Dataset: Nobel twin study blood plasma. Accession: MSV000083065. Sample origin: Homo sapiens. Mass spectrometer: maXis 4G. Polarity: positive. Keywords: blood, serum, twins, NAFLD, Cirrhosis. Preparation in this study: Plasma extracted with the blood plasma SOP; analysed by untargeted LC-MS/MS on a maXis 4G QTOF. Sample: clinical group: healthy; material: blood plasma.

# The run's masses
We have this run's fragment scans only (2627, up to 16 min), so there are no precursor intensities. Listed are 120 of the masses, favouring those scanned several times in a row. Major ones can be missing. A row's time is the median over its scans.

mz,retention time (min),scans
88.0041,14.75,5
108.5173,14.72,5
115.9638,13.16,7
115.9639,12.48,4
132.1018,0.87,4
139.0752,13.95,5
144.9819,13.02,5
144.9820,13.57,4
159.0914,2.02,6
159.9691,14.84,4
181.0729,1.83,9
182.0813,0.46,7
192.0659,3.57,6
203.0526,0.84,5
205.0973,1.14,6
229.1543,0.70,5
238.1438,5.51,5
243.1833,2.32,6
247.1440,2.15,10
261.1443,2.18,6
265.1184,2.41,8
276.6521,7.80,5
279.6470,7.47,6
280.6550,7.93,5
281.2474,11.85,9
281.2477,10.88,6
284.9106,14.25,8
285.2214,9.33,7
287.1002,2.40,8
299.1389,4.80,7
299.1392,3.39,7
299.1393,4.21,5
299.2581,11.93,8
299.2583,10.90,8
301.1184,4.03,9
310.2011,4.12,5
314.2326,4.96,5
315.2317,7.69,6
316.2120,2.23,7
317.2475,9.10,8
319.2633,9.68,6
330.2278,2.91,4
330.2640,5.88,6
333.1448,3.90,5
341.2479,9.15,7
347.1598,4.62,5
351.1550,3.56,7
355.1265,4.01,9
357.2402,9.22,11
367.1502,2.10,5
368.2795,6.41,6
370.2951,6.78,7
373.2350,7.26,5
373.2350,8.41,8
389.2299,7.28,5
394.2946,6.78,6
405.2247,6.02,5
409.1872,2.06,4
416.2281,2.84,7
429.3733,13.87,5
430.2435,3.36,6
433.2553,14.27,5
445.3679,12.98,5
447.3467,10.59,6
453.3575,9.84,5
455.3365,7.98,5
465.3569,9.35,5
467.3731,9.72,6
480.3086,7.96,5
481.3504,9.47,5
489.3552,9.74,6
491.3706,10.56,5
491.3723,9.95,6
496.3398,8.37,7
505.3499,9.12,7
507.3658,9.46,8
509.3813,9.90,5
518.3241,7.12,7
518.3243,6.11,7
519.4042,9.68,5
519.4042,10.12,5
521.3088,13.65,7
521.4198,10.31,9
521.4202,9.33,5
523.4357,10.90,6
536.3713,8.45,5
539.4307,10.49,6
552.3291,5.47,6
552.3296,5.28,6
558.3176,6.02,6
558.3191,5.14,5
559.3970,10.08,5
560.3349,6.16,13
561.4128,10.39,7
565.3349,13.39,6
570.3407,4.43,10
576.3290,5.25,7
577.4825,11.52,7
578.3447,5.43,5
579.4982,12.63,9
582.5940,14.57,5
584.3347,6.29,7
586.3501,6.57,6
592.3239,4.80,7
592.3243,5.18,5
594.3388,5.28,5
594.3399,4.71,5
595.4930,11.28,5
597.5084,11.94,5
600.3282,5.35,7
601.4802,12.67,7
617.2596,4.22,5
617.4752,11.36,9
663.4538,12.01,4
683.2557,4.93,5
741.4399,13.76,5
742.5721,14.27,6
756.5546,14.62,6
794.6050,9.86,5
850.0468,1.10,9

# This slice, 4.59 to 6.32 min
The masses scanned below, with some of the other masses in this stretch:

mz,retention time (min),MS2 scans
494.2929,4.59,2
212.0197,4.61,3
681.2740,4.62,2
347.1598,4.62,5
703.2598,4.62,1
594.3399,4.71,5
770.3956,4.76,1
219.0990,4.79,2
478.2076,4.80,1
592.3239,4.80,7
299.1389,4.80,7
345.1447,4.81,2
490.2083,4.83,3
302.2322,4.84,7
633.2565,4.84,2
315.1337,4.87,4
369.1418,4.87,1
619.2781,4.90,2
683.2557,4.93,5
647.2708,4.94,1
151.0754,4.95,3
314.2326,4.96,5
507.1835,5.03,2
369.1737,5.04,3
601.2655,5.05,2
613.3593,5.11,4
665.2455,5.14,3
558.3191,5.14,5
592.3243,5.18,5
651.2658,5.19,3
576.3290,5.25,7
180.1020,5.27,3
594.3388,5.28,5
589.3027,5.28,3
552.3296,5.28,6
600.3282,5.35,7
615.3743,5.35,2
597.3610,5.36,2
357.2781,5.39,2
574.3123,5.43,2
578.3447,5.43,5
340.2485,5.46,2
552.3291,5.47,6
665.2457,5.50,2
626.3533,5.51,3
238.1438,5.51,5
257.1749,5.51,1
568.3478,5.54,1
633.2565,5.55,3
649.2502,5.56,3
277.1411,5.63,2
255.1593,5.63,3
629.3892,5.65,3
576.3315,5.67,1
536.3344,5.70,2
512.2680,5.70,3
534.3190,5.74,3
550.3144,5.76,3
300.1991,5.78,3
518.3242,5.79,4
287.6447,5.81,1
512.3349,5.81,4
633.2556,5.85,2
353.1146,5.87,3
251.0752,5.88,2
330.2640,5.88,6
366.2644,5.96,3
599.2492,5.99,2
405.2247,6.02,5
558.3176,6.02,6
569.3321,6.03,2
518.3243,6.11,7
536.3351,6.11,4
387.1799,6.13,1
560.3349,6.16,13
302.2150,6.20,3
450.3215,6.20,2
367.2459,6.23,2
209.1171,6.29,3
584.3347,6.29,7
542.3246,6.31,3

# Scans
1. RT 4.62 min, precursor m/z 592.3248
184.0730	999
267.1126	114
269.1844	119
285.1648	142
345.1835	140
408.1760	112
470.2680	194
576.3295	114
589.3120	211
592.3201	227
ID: Ion C28H51NO10P+, likely [M+H]+ of C28H50NO10P; structure open.

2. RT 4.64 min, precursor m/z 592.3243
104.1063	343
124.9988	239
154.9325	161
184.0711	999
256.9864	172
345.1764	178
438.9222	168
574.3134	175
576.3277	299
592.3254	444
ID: Ion C28H51NO10P+, likely [M+H]+ of C28H50NO10P; structure open.

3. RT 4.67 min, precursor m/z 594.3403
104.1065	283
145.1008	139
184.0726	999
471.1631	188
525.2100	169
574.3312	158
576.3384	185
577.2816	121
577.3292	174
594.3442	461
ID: Tentative composition C28H53NO10P+.

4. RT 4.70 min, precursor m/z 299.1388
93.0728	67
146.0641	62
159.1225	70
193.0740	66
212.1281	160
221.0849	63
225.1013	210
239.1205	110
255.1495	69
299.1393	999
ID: Tentative composition C17H19N2O3+.

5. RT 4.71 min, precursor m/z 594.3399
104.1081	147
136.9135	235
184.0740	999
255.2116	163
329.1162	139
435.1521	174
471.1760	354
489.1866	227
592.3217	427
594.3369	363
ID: Tentative composition C28H53NO10P+.

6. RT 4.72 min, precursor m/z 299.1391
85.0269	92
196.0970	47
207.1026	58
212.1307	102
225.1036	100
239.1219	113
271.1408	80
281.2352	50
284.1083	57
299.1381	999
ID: Tentative composition C17H19N2O3+. A better scan would help confirm this.

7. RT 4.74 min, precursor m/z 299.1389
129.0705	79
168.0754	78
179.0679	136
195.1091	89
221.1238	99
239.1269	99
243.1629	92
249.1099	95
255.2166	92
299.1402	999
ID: Tentative composition C17H19N2O3+. A better scan would help confirm this.

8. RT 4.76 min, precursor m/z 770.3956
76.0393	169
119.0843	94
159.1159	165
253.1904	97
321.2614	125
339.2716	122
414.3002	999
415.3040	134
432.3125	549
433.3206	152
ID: Composition C38H60NO15+; not identified further. Estimated probability 0.90. Class: Steroids and steroid derivatives.
Peak formulas, by exact mass: 76.0393 = C2H6NO2+; 159.1159 = C12H15+; 414.3002 = C26H40NO3+

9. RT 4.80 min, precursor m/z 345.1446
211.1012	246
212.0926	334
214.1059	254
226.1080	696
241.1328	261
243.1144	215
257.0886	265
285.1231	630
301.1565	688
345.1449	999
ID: Tentative composition C18H21N2O5+.

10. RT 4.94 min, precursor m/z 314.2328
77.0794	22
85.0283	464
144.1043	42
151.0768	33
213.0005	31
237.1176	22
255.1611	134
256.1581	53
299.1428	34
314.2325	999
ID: Composition C17H32NO4+; not identified further. Estimated probability 0.99. Class: Fatty Acyls.
Peak formulas, by exact mass: 85.0283 = C4H5O2+; 314.2325 = C17H32NO4+ (precursor)

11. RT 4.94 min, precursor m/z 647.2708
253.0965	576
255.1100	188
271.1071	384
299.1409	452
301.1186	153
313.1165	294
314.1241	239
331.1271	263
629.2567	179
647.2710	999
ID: Ion C27H36FN10O8+; neutral C27H35FN10O8, RDBE 15; structure open.
Peak formulas, by exact mass: 253.0965 = C15H13N2O2+; 271.1071 = C15H15N2O3+; 313.1165 = C10H14FN8O3+; 331.1271 = C10H16FN8O4+; 629.2567 = C27H34FN10O7+ loss of H2O; 647.2710 = C27H36FN10O8+ (precursor)

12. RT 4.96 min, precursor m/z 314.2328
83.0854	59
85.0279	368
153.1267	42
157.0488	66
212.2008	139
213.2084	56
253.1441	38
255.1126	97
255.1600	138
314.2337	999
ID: Level 3: CAR 10:1 | C17H31NO4 | [M+H]+.
Peak formulas, by exact mass: 83.0854 = C6H11+; 85.0279 = C4H5O2+; 153.1267 = C10H17O+ loss of C7H15NO3; 157.0488 = C7H9O4+ loss of C10H23N; 212.2008 = C13H26NO+ loss of C4H6O3; 314.2337 = C17H32NO4+ (precursor)

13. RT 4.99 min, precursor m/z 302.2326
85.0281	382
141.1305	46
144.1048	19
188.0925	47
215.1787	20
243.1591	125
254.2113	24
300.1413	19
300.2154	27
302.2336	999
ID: Composition C16H32NO4+; not identified further. Estimated probability 1.00. Class: Fatty Acyls.
Peak formulas, by exact mass: 85.0281 = C4H5O2+; 243.1591 = C13H23O4+ loss of C3H9N; 254.2113 = C15H28NO2+ loss of CH4O2; 302.2336 = C16H32NO4+ (precursor)

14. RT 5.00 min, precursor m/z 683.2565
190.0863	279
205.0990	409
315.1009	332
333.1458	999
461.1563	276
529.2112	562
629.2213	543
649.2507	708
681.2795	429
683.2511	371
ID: Best formula C32H36F2N8O5S as [M+H]+; not identified further.

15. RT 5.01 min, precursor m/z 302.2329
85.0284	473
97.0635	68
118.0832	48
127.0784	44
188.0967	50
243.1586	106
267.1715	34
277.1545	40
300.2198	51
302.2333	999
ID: Composition C16H32NO4+; not identified further. Estimated probability 0.93. Class: Fatty Acyls.
Peak formulas, by exact mass: 85.0284 = C4H5O2+; 243.1586 = C13H23O4+ loss of C3H9N; 302.2333 = C16H32NO4+ (precursor)

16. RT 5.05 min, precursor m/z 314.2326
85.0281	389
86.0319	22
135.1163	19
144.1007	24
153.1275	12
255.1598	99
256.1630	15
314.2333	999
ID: acylcarnitine; CAR 10:1; C17H31NO4; [M+H]+.
Peak formulas, by exact mass: 85.0281 = C4H5O2+; 135.1163 = C10H15+ loss of C7H17NO4; 144.1007 = C7H14NO2+ loss of C10H18O2; 314.2333 = C17H32NO4+ (precursor)

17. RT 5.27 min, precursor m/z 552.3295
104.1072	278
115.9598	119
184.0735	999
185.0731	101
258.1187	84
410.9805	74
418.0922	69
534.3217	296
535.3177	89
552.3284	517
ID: Composition C26H51NO9P+; not identified further. Estimated probability 0.98.
Peak formulas, by exact mass: 104.1072 = C5H14NO+; 184.0735 = C5H15NO4P+; 552.3284 = C26H51NO9P+ (precursor)

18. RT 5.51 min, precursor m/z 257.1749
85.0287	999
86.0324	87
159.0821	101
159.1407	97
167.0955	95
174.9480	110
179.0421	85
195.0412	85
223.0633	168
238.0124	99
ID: Tentative composition C14H25O4+. Estimated probability 0.59.
Peak formulas, by exact mass: 85.0287 = C4H5O2+ loss of C10H20O2

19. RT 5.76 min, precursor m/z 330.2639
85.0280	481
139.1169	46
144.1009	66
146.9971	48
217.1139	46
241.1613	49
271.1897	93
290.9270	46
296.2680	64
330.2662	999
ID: CAR 11:0, C18H35NO4, [M+H]+; acylcarnitine by its class-specific fragments. Branching and the place of the chain on the backbone are not determined.
Peak formulas, by exact mass: 85.0280 = C4H5O2+; 144.1009 = C7H14NO2+ loss of C11H22O2; 271.1897 = C15H27O4+ loss of C3H9N; 330.2662 = C18H36NO4+ (precursor)

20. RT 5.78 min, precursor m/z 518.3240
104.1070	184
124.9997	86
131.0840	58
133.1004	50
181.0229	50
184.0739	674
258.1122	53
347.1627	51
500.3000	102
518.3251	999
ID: lysophosphatidylcholine; LPC 18:3; C26H48NO7P; [M+H]+.
Peak formulas, by exact mass: 104.1070 = C5H14NO+; 124.9997 = C2H6O4P+; 133.1004 = C10H13+; 184.0739 = C5H15NO4P+; 258.1122 = C15H16NO3+; 518.3251 = C26H49NO7P+ (precursor)

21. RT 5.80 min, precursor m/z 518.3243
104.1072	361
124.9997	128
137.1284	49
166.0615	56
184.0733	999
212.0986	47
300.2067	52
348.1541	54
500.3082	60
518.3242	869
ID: lysophosphatidylcholine; LPC 18:3; C26H48NO7P; [M+H]+.
Peak formulas, by exact mass: 104.1072 = C5H14NO+; 124.9997 = C2H6O4P+; 184.0733 = C5H15NO4P+; 518.3242 = C26H49NO7P+ (precursor)

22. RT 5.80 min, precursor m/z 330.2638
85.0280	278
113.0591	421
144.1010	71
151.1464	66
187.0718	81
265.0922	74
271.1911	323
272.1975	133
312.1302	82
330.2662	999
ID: acylcarnitine; CAR 11:0; C18H35NO4; [M+H]+.
Peak formulas, by exact mass: 85.0280 = C4H5O2+; 113.0591 = C6H9O2+; 144.1010 = C7H14NO2+ loss of C11H22O2; 330.2662 = C18H36NO4+ (precursor)

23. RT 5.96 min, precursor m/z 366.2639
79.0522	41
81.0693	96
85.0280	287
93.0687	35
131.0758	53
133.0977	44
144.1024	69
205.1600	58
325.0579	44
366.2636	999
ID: Fragments are those of a acylcarnitine. Mass fits CAR 14:3, C21H35NO4, as [M+H]+.
Peak formulas, by exact mass: 81.0693 = C6H9+; 85.0280 = C4H5O2+; 144.1024 = C7H14NO2+; 366.2636 = C21H36NO4+ (precursor)

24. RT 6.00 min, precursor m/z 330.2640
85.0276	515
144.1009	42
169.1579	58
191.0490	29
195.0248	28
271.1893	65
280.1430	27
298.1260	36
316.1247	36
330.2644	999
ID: [M+H]+ of CAR 11:0, C18H35NO4 (rule-based lipid annotation).
Peak formulas, by exact mass: 85.0276 = C4H5O2+; 144.1009 = C7H14NO2+ loss of C11H22O2; 169.1579 = C11H21O+ loss of C7H15NO3; 271.1893 = C15H27O4+ loss of C3H9N; 330.2644 = C18H36NO4+ (precursor)

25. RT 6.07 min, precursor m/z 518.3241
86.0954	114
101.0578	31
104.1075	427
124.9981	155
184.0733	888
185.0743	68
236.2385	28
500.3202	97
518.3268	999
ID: [M+H]+ of LPC 18:3, C26H48NO7P (rule-based lipid annotation).
Peak formulas, by exact mass: 86.0954 = C5H12N+; 104.1075 = C5H14NO+; 184.0733 = C5H15NO4P+; 518.3268 = C26H49NO7P+ (precursor)

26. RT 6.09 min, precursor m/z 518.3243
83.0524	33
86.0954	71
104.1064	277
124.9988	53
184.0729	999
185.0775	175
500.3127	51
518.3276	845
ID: [M+H]+ of LPC 18:3, C26H48NO7P (rule-based lipid annotation).
Peak formulas, by exact mass: 86.0954 = C5H12N+; 104.1064 = C5H14NO+; 124.9988 = C2H6O4P+; 184.0729 = C5H15NO4P+; 500.3127 = C26H47NO6P+ loss of H2O; 518.3276 = C26H49NO7P+ (precursor)

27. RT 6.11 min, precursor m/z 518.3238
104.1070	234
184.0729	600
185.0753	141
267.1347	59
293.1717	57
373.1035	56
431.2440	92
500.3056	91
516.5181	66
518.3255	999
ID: [M+H]+ of LPC 18:3, C26H48NO7P (rule-based lipid annotation).
Peak formulas, by exact mass: 104.1070 = C5H14NO+; 184.0729 = C5H15NO4P+; 267.1347 = C11H24O5P+; 431.2440 = C21H38NO6P+•; 518.3255 = C26H49NO7P+ (precursor)

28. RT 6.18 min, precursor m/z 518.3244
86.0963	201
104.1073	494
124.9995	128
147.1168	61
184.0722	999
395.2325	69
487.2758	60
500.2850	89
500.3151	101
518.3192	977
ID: LPC 18:3, C26H48NO7P, [M+H]+; lysophosphatidylcholine by its class-specific fragments.
Peak formulas, by exact mass: 86.0963 = C5H12N+; 104.1073 = C5H14NO+; 124.9995 = C2H6O4P+; 147.1168 = C11H15+; 184.0722 = C5H15NO4P+; 518.3192 = C26H49NO7P+ (precursor)

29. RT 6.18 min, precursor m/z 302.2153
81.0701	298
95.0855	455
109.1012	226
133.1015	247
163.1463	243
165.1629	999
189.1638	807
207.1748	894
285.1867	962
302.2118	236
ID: Composition C16H32NO2S+; not identified further. Estimated probability 0.97.
Peak formulas, by exact mass: 81.0701 = C6H9+; 95.0855 = C7H11+; 109.1012 = C8H13+ loss of C8H19NO2S; 133.1015 = C10H13+; 165.1629 = C12H21+ loss of C4H11NO2S; 189.1638 = C14H21+; 207.1748 = C14H23O+; 302.2118 = C16H32NO2S+ (precursor)

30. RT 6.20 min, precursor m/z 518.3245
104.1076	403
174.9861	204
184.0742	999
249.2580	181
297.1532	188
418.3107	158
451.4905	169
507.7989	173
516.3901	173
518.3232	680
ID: Level 3: LPC 18:3 | C26H48NO7P | [M+H]+. Double-bond position and branching are not determined.
Peak formulas, by exact mass: 104.1076 = C5H14NO+; 249.2580 = C18H33+; 518.3232 = C26H49NO7P+ (precursor)

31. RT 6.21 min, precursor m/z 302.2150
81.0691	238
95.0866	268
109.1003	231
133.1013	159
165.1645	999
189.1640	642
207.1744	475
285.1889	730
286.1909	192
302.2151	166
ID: Composition C16H32NO2S+; not identified further. Estimated probability 0.97.
Peak formulas, by exact mass: 81.0691 = C6H9+; 109.1003 = C8H13+ loss of C8H19NO2S; 133.1013 = C10H13+; 165.1645 = C12H21+ loss of C4H11NO2S; 189.1640 = C14H21+; 207.1744 = C14H23O+; 285.1889 = C16H29O2S+ loss of NH3; 302.2151 = C16H32NO2S+ (precursor)

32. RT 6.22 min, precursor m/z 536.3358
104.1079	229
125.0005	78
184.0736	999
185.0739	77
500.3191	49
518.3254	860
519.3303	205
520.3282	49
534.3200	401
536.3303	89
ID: Ion C26H51NO8P+, likely [M+H]+ of C26H50NO8P; structure open.

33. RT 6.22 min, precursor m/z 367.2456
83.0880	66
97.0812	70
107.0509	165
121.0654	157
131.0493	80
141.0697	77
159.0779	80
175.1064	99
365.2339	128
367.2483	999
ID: Low-mass fragments fit 141.0697 C11H9+.

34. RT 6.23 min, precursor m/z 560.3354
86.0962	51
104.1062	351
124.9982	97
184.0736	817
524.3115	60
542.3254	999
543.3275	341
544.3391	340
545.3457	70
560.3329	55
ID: Composition C28H51NO8P+; not identified further.

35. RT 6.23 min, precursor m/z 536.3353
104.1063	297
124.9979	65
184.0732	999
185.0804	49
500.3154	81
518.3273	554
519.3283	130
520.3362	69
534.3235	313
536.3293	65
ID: Probably PC 18:1, C26H50NO8P, as [M+H]+. A better scan would help confirm this. Estimated probability 0.78.
Peak formulas, by exact mass: 104.1063 = C5H14NO+; 184.0732 = C5H15NO4P+; 185.0804 = C9H13O4+

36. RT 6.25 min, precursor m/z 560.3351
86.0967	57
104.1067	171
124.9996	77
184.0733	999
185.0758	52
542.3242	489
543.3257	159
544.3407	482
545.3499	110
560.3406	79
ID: Probably LPC 20:4;O, C28H50NO8P, as [M+H]+. Estimated probability 0.80.
Peak formulas, by exact mass: 86.0967 = C5H12N+; 104.1067 = C5H14NO+; 124.9996 = C2H6O4P+; 184.0733 = C5H15NO4P+; 542.3242 = C28H49NO7P+ loss of H2O

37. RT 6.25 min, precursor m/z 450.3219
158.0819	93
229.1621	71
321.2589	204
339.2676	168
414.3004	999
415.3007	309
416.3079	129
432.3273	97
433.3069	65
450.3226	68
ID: Tentatively glycodeoxycholic acid, CC(CCC(=O)NCC(=O)O)C1CCC2C3CCC4CC(O)CCC4(C)C3CC(O)C12C (C26H43NO5, [M+H]+). Estimated probability 0.58. Class: Steroids and steroid derivatives.
Possible structures for C26H43NO5 [M+H]+ (probability): 0.58 glycodeoxycholic acid, CC(CCC(=O)NCC(=O)O)C1CCC2C3CCC4CC(O)CCC4(C)C3CC(O)C12C; 0.42 none of these
Peak formulas, by exact mass: 158.0819 = C7H12NO3+; 339.2676 = C24H35O+; 414.3004 = C26H40NO3+ loss of 2 H2O; 450.3226 = C26H44NO5+ (precursor)

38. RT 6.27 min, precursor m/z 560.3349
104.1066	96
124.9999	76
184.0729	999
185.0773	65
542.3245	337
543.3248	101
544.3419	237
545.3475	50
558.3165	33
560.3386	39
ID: Probably LPC 20:4;O, C28H50NO8P, as [M+H]+. Estimated probability 0.80.
Peak formulas, by exact mass: 104.1066 = C5H14NO+; 124.9999 = C2H6O4P+; 184.0729 = C5H15NO4P+; 542.3245 = C28H49NO7P+ loss of H2O; 560.3386 = C28H51NO8P+ (precursor)

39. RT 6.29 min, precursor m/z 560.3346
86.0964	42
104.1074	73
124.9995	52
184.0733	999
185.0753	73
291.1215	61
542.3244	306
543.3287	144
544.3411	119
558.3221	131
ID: Probably LPC 20:4;O, C28H50NO8P, as [M+H]+. Estimated probability 0.79.
Peak formulas, by exact mass: 86.0964 = C5H12N+; 104.1074 = C5H14NO+; 124.9995 = C2H6O4P+; 184.0733 = C5H15NO4P+; 291.1215 = C16H19O5+; 542.3244 = C28H49NO7P+ loss of H2O

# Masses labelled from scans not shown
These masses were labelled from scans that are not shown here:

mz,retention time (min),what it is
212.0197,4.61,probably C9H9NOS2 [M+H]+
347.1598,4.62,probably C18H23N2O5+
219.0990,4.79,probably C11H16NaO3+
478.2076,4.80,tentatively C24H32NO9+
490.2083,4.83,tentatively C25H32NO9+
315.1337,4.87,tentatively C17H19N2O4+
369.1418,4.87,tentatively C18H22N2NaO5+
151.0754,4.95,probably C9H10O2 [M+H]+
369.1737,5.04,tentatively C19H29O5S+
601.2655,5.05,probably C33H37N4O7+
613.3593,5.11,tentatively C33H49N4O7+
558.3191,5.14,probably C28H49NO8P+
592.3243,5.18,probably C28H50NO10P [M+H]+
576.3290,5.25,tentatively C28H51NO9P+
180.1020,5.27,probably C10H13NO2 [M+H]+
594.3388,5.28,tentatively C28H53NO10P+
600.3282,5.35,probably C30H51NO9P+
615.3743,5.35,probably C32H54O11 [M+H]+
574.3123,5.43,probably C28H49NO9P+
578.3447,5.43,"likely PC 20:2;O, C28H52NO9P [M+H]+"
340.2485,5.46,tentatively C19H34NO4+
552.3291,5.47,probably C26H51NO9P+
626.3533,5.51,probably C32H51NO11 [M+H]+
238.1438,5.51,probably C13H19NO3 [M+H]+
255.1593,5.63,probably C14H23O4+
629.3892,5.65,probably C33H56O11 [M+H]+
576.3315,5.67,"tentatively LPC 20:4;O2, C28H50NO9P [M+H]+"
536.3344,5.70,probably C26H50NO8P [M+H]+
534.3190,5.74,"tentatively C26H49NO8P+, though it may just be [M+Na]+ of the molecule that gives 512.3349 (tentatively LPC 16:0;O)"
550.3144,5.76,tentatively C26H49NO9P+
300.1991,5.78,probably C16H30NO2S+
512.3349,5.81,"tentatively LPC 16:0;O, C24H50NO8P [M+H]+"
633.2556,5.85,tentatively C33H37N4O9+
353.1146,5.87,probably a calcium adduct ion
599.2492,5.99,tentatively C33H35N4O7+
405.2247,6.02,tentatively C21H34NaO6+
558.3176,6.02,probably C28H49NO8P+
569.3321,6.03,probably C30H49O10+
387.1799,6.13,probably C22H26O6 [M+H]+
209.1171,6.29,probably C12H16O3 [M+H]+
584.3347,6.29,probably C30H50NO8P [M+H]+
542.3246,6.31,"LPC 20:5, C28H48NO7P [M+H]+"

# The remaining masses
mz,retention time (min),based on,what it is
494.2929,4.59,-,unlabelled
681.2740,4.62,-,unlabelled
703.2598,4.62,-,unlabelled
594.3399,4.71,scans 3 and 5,tentatively C28H53NO10P+
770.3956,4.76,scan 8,C38H60NO15+
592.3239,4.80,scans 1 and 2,probably C28H50NO10P [M+H]+
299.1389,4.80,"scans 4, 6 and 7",tentatively C17H19N2O3+
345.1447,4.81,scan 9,tentatively C18H21N2O5+
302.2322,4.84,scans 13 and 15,C16H32NO4+
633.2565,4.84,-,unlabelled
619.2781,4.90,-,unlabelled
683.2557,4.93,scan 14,probably C32H36F2N8O5S [M+H]+
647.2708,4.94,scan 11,C27H36FN10O8+
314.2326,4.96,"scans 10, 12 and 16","CAR 10:1, C17H31NO4 [M+H]+"
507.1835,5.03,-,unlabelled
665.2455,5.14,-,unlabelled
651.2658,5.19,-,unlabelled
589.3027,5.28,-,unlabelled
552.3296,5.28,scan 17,C26H51NO9P+
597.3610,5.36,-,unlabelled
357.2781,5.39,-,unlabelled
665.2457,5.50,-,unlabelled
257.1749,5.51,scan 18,tentatively C14H25O4+
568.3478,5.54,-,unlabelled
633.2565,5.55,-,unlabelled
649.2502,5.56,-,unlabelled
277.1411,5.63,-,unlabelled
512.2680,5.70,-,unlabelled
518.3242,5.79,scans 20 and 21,"LPC 18:3, C26H48NO7P [M+H]+"
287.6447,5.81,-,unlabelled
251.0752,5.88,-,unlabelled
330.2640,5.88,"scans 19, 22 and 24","CAR 11:0, C18H35NO4 [M+H]+"
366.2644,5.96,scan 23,"CAR 14:3, C21H35NO4 [M+H]+"
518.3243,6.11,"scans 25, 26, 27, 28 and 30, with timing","LPC 18:3, C26H48NO7P [M+H]+, though it may just be [M+H-H2O]+ of the molecule that gives 536.3351 (likely PC 18:1)"
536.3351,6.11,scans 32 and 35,"likely PC 18:1, C26H50NO8P [M+H]+"
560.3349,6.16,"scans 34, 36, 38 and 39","likely LPC 20:4;O, C28H50NO8P [M+H]+"
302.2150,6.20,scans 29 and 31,C16H32NO2S+
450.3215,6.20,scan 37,"tentatively glycodeoxycholic acid, C26H43NO5 [M+H]+"
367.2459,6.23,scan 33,unlabelled